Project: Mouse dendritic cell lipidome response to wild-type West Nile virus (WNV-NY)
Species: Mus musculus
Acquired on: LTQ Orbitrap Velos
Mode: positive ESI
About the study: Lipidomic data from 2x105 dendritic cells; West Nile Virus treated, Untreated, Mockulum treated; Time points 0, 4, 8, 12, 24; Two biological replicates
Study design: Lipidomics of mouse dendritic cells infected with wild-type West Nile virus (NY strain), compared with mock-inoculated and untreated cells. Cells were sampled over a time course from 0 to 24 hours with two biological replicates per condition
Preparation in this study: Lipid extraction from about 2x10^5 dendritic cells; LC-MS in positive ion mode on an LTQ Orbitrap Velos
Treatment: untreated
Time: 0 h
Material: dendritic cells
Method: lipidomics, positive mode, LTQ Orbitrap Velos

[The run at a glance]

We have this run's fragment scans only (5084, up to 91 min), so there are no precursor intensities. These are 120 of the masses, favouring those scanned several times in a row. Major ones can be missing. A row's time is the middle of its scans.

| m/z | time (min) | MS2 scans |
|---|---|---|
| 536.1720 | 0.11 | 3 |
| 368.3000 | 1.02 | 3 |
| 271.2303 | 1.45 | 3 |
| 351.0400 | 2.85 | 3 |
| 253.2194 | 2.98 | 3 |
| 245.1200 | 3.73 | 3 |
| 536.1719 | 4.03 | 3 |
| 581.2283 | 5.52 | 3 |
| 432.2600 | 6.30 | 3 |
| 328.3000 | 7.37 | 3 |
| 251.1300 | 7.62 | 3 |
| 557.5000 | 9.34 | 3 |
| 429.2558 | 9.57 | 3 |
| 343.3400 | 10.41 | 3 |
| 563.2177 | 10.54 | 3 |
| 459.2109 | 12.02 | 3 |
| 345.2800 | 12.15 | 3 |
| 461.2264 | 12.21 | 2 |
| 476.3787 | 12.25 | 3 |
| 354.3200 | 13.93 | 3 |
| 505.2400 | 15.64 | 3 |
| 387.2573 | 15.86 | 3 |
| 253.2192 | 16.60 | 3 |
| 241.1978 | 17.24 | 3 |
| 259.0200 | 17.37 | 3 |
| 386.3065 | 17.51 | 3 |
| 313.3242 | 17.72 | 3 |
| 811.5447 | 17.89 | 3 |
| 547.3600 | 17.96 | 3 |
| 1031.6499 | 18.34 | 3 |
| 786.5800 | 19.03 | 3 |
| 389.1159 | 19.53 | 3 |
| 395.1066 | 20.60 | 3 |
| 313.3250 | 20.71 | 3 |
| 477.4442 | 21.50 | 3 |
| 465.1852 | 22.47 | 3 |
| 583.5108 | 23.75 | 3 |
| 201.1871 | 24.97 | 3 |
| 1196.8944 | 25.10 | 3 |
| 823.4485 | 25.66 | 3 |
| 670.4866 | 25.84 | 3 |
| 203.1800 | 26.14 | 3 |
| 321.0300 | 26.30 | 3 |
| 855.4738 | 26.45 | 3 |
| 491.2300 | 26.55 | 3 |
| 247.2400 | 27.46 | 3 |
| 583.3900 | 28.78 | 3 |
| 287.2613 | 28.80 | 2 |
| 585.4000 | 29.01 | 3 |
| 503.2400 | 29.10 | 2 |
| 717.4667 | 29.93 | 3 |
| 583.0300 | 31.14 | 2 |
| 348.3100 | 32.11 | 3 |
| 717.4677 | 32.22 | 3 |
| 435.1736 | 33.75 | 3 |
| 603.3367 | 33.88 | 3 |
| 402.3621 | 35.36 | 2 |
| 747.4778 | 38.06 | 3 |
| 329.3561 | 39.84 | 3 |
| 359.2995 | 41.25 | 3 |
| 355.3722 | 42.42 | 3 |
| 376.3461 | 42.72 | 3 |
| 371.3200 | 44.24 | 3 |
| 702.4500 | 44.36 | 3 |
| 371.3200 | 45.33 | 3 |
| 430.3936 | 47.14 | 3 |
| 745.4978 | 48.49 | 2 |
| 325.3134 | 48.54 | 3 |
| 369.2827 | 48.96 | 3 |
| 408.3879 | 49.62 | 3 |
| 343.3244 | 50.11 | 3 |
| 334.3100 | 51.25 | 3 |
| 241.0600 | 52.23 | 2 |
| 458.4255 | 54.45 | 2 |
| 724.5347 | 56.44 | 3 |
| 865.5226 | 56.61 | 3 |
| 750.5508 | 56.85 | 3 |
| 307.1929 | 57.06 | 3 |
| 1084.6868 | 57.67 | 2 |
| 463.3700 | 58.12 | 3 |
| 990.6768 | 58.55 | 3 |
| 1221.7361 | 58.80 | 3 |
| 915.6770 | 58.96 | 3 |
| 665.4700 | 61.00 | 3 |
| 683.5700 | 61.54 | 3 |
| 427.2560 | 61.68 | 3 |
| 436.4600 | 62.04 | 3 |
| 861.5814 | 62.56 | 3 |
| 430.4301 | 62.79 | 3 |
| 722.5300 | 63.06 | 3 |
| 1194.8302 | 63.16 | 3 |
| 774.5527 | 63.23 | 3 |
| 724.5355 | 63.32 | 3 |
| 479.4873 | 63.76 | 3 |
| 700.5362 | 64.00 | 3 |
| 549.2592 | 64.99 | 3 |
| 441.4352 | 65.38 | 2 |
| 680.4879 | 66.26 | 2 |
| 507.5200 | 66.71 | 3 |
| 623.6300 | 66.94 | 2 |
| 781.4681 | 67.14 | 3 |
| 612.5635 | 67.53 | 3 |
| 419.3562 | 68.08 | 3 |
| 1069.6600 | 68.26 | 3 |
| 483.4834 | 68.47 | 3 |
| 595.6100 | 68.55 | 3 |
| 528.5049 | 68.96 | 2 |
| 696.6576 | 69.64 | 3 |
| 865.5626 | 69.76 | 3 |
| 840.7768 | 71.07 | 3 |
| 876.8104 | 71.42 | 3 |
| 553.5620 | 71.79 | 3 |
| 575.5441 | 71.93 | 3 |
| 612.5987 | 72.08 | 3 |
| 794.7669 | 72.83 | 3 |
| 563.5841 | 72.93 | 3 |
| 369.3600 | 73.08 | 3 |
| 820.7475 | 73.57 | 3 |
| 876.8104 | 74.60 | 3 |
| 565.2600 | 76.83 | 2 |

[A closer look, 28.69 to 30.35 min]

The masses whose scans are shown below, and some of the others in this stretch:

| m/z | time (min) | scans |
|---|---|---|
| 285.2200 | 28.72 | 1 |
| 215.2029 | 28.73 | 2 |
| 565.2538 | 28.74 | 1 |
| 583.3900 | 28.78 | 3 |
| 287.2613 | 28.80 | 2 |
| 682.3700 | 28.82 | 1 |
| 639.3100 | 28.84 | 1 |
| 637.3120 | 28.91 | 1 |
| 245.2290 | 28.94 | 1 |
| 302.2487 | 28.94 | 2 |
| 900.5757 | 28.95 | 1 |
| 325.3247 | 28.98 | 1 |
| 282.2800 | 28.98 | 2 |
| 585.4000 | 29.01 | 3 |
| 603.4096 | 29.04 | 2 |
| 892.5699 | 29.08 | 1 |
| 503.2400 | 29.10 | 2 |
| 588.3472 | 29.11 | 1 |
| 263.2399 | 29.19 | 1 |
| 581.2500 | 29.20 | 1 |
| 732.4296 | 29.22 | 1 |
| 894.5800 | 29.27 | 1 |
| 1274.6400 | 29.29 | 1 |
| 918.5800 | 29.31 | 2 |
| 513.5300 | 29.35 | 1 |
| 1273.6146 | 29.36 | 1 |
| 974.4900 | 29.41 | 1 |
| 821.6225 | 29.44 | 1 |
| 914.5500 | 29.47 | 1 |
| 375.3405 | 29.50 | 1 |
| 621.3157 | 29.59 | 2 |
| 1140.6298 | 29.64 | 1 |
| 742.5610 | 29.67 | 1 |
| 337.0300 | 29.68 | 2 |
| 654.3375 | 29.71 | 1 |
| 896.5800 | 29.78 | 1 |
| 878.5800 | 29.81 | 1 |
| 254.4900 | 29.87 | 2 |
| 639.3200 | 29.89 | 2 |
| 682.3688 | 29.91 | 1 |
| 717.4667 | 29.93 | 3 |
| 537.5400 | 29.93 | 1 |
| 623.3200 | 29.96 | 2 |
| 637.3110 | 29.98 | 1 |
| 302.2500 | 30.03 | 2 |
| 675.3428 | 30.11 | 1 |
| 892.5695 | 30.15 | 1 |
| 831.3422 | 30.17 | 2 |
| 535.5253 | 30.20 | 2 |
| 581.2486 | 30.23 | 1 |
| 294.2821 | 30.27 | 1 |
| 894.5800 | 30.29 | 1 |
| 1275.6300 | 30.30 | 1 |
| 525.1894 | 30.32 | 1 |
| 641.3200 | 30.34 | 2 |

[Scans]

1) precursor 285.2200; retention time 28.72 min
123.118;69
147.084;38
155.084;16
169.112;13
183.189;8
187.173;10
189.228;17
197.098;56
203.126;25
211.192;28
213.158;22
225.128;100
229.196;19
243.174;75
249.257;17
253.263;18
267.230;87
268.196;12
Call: Ion formula probably C18H30NaO+. Another ion of the same compound would help confirm this. Some main peaks are unassigned, so the spectrum may be mixed.

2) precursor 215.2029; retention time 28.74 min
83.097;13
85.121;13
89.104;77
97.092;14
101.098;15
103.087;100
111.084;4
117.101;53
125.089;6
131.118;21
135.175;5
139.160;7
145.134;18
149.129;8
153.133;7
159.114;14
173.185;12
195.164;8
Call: The ion is C13H27O2+. This scan alone may not settle the call. Some main peaks are unassigned, so the spectrum may be mixed.

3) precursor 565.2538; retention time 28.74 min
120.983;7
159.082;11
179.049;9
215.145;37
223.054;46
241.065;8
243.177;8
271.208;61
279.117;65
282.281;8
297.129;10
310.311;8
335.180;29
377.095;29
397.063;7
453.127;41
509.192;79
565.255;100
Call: Ion formula probably C29H43O7P2+. Estimated probability 0.58.
Peak formulas, by exact mass: 159.082 = C11H11O+; 179.049 = C6H12O4P+; 215.145 = C15H19O+; 241.065 = C11H14O4P+; 243.177 = C17H23O+; 271.208 = C19H27O+; 377.095 = C15H23O7P2+; 397.063 = C17H19O7P2+; 453.127 = C21H27O7P2+; 509.192 = C25H35O7P2+ (C4H8 lost); 565.255 = C29H43O7P2+ precursor

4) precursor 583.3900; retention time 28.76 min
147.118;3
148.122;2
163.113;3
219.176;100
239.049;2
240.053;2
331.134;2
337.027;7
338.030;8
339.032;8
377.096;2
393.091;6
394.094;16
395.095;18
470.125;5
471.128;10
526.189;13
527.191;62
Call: Ion formula probably C33H51N4O5+. Another ion of the same compound would help confirm this.

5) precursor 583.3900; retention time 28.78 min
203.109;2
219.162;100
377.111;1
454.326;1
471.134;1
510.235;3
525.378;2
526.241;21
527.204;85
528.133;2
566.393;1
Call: Ion formula probably C33H51N4O5+. Another ion of the same compound would help confirm this. Some main peaks are unassigned, so the spectrum may be mixed.

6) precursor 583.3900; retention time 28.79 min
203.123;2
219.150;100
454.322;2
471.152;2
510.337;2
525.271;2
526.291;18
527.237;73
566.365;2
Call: [M+NH4]+ of C33H47N3O5; best candidate, uncertain: CC(C)(C)c1cc(Cn2c(=O)[nH]c(=O)n(Cc3cc(C(C)(C)C)c(O)c(C(C)(C)C)c3)c2=O)cc(C(C)(C)C)c1O. Another ion of the same compound would help confirm this. Estimated probability 0.52.
Peak formulas, by exact mass: 219.150 = C13H19N2O+

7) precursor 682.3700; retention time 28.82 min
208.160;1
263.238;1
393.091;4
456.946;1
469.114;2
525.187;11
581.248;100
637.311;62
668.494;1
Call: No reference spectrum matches. Tentative formulas, best first: C31H56NO15+ 0.26. Losses from the precursor: C2H7N to 637.311.

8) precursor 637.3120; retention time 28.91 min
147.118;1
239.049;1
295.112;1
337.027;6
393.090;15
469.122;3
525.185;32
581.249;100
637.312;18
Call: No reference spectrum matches. Tentative formulas, best first: C29H49O15+ 0.42. Losses from the precursor: C4H8 to 581.249.

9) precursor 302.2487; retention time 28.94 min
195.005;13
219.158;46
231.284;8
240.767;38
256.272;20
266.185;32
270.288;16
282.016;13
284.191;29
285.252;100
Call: Ion formula probably C18H33NNaO+. Another ion of the same compound would help confirm this.

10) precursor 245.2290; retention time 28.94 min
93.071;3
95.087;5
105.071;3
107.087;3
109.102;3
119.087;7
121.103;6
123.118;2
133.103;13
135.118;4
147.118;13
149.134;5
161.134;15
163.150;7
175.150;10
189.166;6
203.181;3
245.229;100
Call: The ion is C18H29+. Estimated probability 0.92.
Peak formulas, by exact mass: 93.071 = C7H9+; 95.087 = C7H11+; 105.071 = C8H9+; 107.087 = C8H11+; 109.102 = C8H13+; 119.087 = C9H11+; 121.103 = C9H13+; 123.118 = C9H15+; 133.103 = C10H13+; 135.118 = C10H15+; 147.118 = C11H15+ (C7H14 lost); 149.134 = C11H17+ (C7H12 lost); 161.134 = C12H17+ (C6H12 lost); 163.150 = C12H19+ (C6H10 lost); 175.150 = C13H19+ (C5H10 lost); 189.166 = C14H21+ (C4H8 lost); 203.181 = C15H23+ (C3H6 lost); 245.229 = C18H29+ precursor

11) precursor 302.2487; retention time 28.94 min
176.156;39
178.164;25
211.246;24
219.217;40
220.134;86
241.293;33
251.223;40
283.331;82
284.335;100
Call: Ion formula probably C18H33NNaO+. Another ion of the same compound would help confirm this.

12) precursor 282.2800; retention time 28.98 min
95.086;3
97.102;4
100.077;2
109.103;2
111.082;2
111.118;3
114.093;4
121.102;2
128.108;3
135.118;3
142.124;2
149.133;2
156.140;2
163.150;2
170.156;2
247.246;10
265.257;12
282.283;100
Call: A weak lead: FA 18:1 amide, C18H35NO, [M+H]+. Estimated probability 0.53.
Peak formulas, by exact mass: 95.086 = C7H11+; 97.102 = C7H13+; 100.077 = C5H10NO+; 109.103 = C8H13+; 111.082 = C7H11O+; 111.118 = C8H15+; 114.093 = C6H12NO+; 121.102 = C9H13+; 128.108 = C7H14NO+; 135.118 = C10H15+; 142.124 = C8H16NO+; 149.133 = C11H17+; 156.140 = C9H18NO+; 170.156 = C10H20NO+; 247.246 = C18H31+ (H2O + NH3 lost); 265.257 = C18H33O+ (NH3 lost); 282.283 = C18H36NO+ precursor

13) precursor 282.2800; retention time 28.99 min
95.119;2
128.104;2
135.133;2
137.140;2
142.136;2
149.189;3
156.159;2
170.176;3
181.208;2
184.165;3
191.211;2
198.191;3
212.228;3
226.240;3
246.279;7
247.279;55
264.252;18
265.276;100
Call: The ion is C18H36NO+. This scan alone may not settle the call.

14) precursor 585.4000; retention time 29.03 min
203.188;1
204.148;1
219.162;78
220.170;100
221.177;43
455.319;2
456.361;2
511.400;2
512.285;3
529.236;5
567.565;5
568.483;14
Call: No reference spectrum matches. Tentative formulas, best first: C39H53O4+ 0.16.

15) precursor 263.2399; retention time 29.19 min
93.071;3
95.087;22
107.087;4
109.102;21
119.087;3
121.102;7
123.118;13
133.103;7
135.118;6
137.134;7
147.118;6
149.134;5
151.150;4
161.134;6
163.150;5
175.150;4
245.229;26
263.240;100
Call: The ion is C18H31O+. Estimated probability 1.00. Class: Fatty Acyls.
Peak formulas, by exact mass: 93.071 = C7H9+; 95.087 = C7H11+; 107.087 = C8H11+; 109.102 = C8H13+; 119.087 = C9H11+; 121.102 = C9H13+; 123.118 = C9H15+; 133.103 = C10H13+; 135.118 = C10H15+; 137.134 = C10H17+; 147.118 = C11H15+; 149.134 = C11H17+; 151.150 = C11H19+; 161.134 = C12H17+; 163.150 = C12H19+; 175.150 = C13H19+ (C5H12O lost); 245.229 = C18H29+ (H2O lost); 263.240 = C18H31O+ precursor

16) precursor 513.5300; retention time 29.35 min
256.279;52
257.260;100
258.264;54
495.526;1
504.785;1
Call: Ion formula probably C32H67N2O2+. The selected precursor is its M+2 isotope peak. Estimated probability 0.56.

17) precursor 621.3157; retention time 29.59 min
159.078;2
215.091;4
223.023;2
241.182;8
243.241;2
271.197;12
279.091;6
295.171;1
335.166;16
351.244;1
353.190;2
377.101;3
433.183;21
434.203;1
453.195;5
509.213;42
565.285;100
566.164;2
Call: Likely formula C33H50O7P2 ([M+H]+, ion C33H51O7P2+). Estimated probability 0.89. Class: Benzene and substituted derivatives. This scan alone may not settle the call.
Peak formulas, by exact mass: 241.182 = C14H25O3+; 565.285 = C30H47O6P2+ (C3H4O lost)
Candidates for C33H50O7P2 [M+H]+, with the chance of each: CC(C)(C)c1ccc(OP2OCC3(CO2)COP(=O)(Oc2ccc(C(C)(C)C)cc2C(C)(C)C)OC3)c(C(C)(C)C)c1: 29%; CC(C)(C)c1ccc(OP2(=O)OCC3(CO2)COP(=O)(c2ccc(C(C)(C)C)cc2C(C)(C)C)OC3)c(C(C)(C)C)c1 (in silico): 3%; something else: 68%

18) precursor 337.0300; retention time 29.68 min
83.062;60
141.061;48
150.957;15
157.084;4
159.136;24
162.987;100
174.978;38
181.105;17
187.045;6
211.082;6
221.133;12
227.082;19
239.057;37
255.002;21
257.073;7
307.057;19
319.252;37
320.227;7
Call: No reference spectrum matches. Tentative formulas, best first: C9H13N4O6S2+ 0.08. Losses from the precursor: C6H10O5 to 174.978. Low-mass fragments fit 83.062 C4H7N2+.

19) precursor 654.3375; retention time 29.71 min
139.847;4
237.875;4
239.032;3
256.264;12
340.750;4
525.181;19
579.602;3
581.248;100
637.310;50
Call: Ion formula probably C33H54NO8P2+. Estimated probability 0.58.
Peak formulas, by exact mass: 256.264 = C16H34NO+; 525.181 = C25H35O8P2+; 581.248 = C29H43O8P2+ (C4H11N lost); 637.310 = C33H51O8P2+ (NH3 lost)
Candidates for C33H50O8P2 [M+NH4]+, with the chance of each: CC(C)(C)c1ccc(OP2(=O)OCC3(CO2)COP(=O)(Oc2ccc(C(C)(C)C)cc2C(C)(C)C)OC3)c(C(C)(C)C)c1: 17%; something else: 83%

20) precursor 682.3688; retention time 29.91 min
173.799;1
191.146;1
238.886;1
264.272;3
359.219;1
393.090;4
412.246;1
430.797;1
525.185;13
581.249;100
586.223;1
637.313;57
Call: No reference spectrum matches. Tentative formulas, best first: C31H56NO15+ 0.45. Losses from the precursor: C2H7N to 637.313.

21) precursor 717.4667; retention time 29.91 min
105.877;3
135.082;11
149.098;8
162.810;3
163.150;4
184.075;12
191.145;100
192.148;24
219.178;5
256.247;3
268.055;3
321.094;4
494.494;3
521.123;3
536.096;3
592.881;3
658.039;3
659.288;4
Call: [M+NH4]+ of C42H57N3O6; probably Antioxidant TH-1790, Cc1cc(C(C)(C)C)c(O)c(C)c1Cn1c(=O)n(Cc2c(C)cc(C(C)(C)C)c(O)c2C)c(=O)n(Cc2c(C)cc(C(C)(C)C)c(O)c2C)c1=O or a near isomer. Estimated probability 0.73.
Peak formulas, by exact mass: 135.082 = C9H11O+; 149.098 = C10H13O+; 191.145 = C13H19O+; 219.178 = C15H23O+
Candidates for C42H57N3O6 [M+NH4]+, with the chance of each: Antioxidant TH-1790, Cc1cc(C(C)(C)C)c(O)c(C)c1Cn1c(=O)n(Cc2c(C)cc(C(C)(C)C)c(O)c2C)c(=O)n(Cc2c(C)cc(C(C)(C)C)c(O)c2C)c1=O: 39%; something else: 61%

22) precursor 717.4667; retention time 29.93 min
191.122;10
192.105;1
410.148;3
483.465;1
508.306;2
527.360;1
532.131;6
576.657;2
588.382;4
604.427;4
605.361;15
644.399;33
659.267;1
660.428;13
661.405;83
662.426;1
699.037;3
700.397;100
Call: Ion formula probably C42H61N4O6+. This scan alone may not settle the call. Estimated probability 0.76.
Peak formulas, by exact mass: 191.122 = C11H15N2O+; 588.382 = C36H50N3O4+; 605.361 = C36H49N2O6+; 644.399 = C40H54NO6+ (C2H7N3 lost); 660.428 = C41H58NO6+ (CH3N3 lost); 661.405 = C38H53N4O6+ (C4H8 lost)

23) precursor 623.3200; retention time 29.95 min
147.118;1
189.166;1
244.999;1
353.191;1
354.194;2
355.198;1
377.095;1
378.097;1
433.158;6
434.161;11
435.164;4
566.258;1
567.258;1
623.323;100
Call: Ion formula probably C33H51O7P2+. The selected precursor is its M+2 isotope peak.

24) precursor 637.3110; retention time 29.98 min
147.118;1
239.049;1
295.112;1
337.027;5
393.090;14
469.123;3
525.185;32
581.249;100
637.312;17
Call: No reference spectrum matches. Tentative formulas, best first: C29H49O15+ 0.42. Losses from the precursor: C4H8 to 581.249.

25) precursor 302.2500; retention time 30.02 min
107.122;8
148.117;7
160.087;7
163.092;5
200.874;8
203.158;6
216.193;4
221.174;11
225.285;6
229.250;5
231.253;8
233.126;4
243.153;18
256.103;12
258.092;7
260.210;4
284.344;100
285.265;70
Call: Ion formula probably C18H33NNaO+. Another ion of the same compound would help confirm this.

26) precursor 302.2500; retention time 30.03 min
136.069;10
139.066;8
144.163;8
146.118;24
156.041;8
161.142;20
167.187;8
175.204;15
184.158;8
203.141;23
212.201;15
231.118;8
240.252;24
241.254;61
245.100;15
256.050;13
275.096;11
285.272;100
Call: Ion formula probably C18H33NNaO+. Another ion of the same compound would help confirm this.

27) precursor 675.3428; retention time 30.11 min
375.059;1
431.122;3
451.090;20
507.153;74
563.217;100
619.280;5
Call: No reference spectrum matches. Tentative formulas, best first: C36H51O12+ 0.17.

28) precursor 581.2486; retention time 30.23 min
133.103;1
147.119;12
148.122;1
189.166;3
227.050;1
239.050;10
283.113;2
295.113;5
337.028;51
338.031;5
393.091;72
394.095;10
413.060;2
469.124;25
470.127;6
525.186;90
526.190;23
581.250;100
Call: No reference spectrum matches. No confident formula. Losses from the precursor: C4H8 to 525.186. Low-mass fragments fit 147.119 C11H15+.

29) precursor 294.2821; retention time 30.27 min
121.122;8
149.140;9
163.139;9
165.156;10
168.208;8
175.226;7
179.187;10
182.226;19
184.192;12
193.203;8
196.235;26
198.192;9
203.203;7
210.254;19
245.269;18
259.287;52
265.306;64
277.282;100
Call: Ion formula probably C19H36NO+. This scan alone may not settle the call. Some main peaks are unassigned, so the spectrum may be mixed.

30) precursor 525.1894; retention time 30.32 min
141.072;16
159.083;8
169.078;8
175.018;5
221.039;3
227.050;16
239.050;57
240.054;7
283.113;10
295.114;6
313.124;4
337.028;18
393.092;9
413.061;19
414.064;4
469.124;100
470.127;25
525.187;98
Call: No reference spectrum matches. No confident formula. Losses from the precursor: C4H8 to 469.124. Low-mass fragments fit 141.072 C11H9+.

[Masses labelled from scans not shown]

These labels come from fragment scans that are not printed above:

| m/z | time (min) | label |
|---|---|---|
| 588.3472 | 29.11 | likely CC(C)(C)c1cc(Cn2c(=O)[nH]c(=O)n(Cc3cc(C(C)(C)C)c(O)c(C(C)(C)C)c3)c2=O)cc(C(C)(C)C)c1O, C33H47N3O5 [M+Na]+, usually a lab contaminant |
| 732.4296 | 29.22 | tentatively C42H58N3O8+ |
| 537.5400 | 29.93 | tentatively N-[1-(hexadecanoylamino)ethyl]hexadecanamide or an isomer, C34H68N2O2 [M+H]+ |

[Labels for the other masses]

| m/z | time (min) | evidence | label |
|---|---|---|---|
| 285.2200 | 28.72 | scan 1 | tentatively C18H30NaO+ (the spectrum may be mixed) |
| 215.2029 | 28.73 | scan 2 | probably C13H27O2+ (the spectrum may be mixed) |
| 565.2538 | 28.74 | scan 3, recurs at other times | tentatively C29H43O7P2+ (perhaps background, or a peak's tail) |
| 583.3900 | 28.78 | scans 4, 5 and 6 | tentatively CC(C)(C)c1cc(Cn2c(=O)[nH]c(=O)n(Cc3cc(C(C)(C)C)c(O)c(C(C)(C)C)c3)c2=O)cc(C(C)(C)C)c1O, C33H47N3O5 [M+NH4]+, usually a lab contaminant |
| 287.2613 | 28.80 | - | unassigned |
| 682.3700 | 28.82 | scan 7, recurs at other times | unassigned (perhaps background, or a peak's tail) |
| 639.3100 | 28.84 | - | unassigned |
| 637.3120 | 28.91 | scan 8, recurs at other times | unassigned (perhaps background, or a peak's tail) |
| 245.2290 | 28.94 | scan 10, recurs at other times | C18H29+ (perhaps background, or a peak's tail) |
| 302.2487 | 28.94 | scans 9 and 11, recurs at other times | tentatively C18H33NNaO+ (perhaps background, or a peak's tail) |
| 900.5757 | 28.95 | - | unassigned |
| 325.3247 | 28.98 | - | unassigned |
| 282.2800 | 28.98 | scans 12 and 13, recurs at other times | tentatively FA 18:1 amide, C18H35NO [M+H]+, usually a lab contaminant (perhaps background, or a peak's tail) |
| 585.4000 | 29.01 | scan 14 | unassigned |
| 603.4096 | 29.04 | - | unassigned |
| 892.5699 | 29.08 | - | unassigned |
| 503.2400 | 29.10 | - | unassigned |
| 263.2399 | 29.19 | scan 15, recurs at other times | C18H31O+ (perhaps background, or a peak's tail) |
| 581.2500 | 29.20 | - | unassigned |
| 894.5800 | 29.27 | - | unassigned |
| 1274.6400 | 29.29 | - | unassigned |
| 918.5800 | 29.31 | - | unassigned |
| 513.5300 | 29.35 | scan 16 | perhaps an isotope peak of C32H67N2O2+ |
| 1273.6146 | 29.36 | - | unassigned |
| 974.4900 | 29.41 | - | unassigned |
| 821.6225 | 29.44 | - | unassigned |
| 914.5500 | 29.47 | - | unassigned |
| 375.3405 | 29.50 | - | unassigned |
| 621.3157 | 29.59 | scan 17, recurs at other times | probably C33H50O7P2 [M+H]+ (perhaps background, or a peak's tail) |
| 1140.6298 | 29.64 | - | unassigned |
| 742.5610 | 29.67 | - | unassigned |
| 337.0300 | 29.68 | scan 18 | unassigned |
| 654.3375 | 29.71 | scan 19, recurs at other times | tentatively C33H54NO8P2+ (perhaps background, or a peak's tail) |
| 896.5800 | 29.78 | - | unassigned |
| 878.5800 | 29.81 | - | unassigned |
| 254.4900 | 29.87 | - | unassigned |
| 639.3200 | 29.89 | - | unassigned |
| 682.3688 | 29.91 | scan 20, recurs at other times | unassigned (perhaps background, or a peak's tail) |
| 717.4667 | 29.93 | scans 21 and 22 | likely Antioxidant TH-1790 or an isomer, C42H57N3O6 [M+NH4]+, usually a lab contaminant |
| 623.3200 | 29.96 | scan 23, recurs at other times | perhaps an isotope peak of C33H51O7P2+ (perhaps background, or a peak's tail) |
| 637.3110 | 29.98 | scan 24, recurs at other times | unassigned (perhaps background, or a peak's tail) |
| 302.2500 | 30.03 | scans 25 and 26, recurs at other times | tentatively C18H33NNaO+ (perhaps background, or a peak's tail) |
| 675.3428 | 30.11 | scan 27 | unassigned |
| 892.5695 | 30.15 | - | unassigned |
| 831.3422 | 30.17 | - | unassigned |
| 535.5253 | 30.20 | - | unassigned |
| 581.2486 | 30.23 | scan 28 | unassigned |
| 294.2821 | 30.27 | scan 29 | tentatively C19H36NO+ (the spectrum may be mixed) |
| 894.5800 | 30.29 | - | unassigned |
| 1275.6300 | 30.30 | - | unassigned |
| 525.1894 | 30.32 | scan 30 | unassigned |
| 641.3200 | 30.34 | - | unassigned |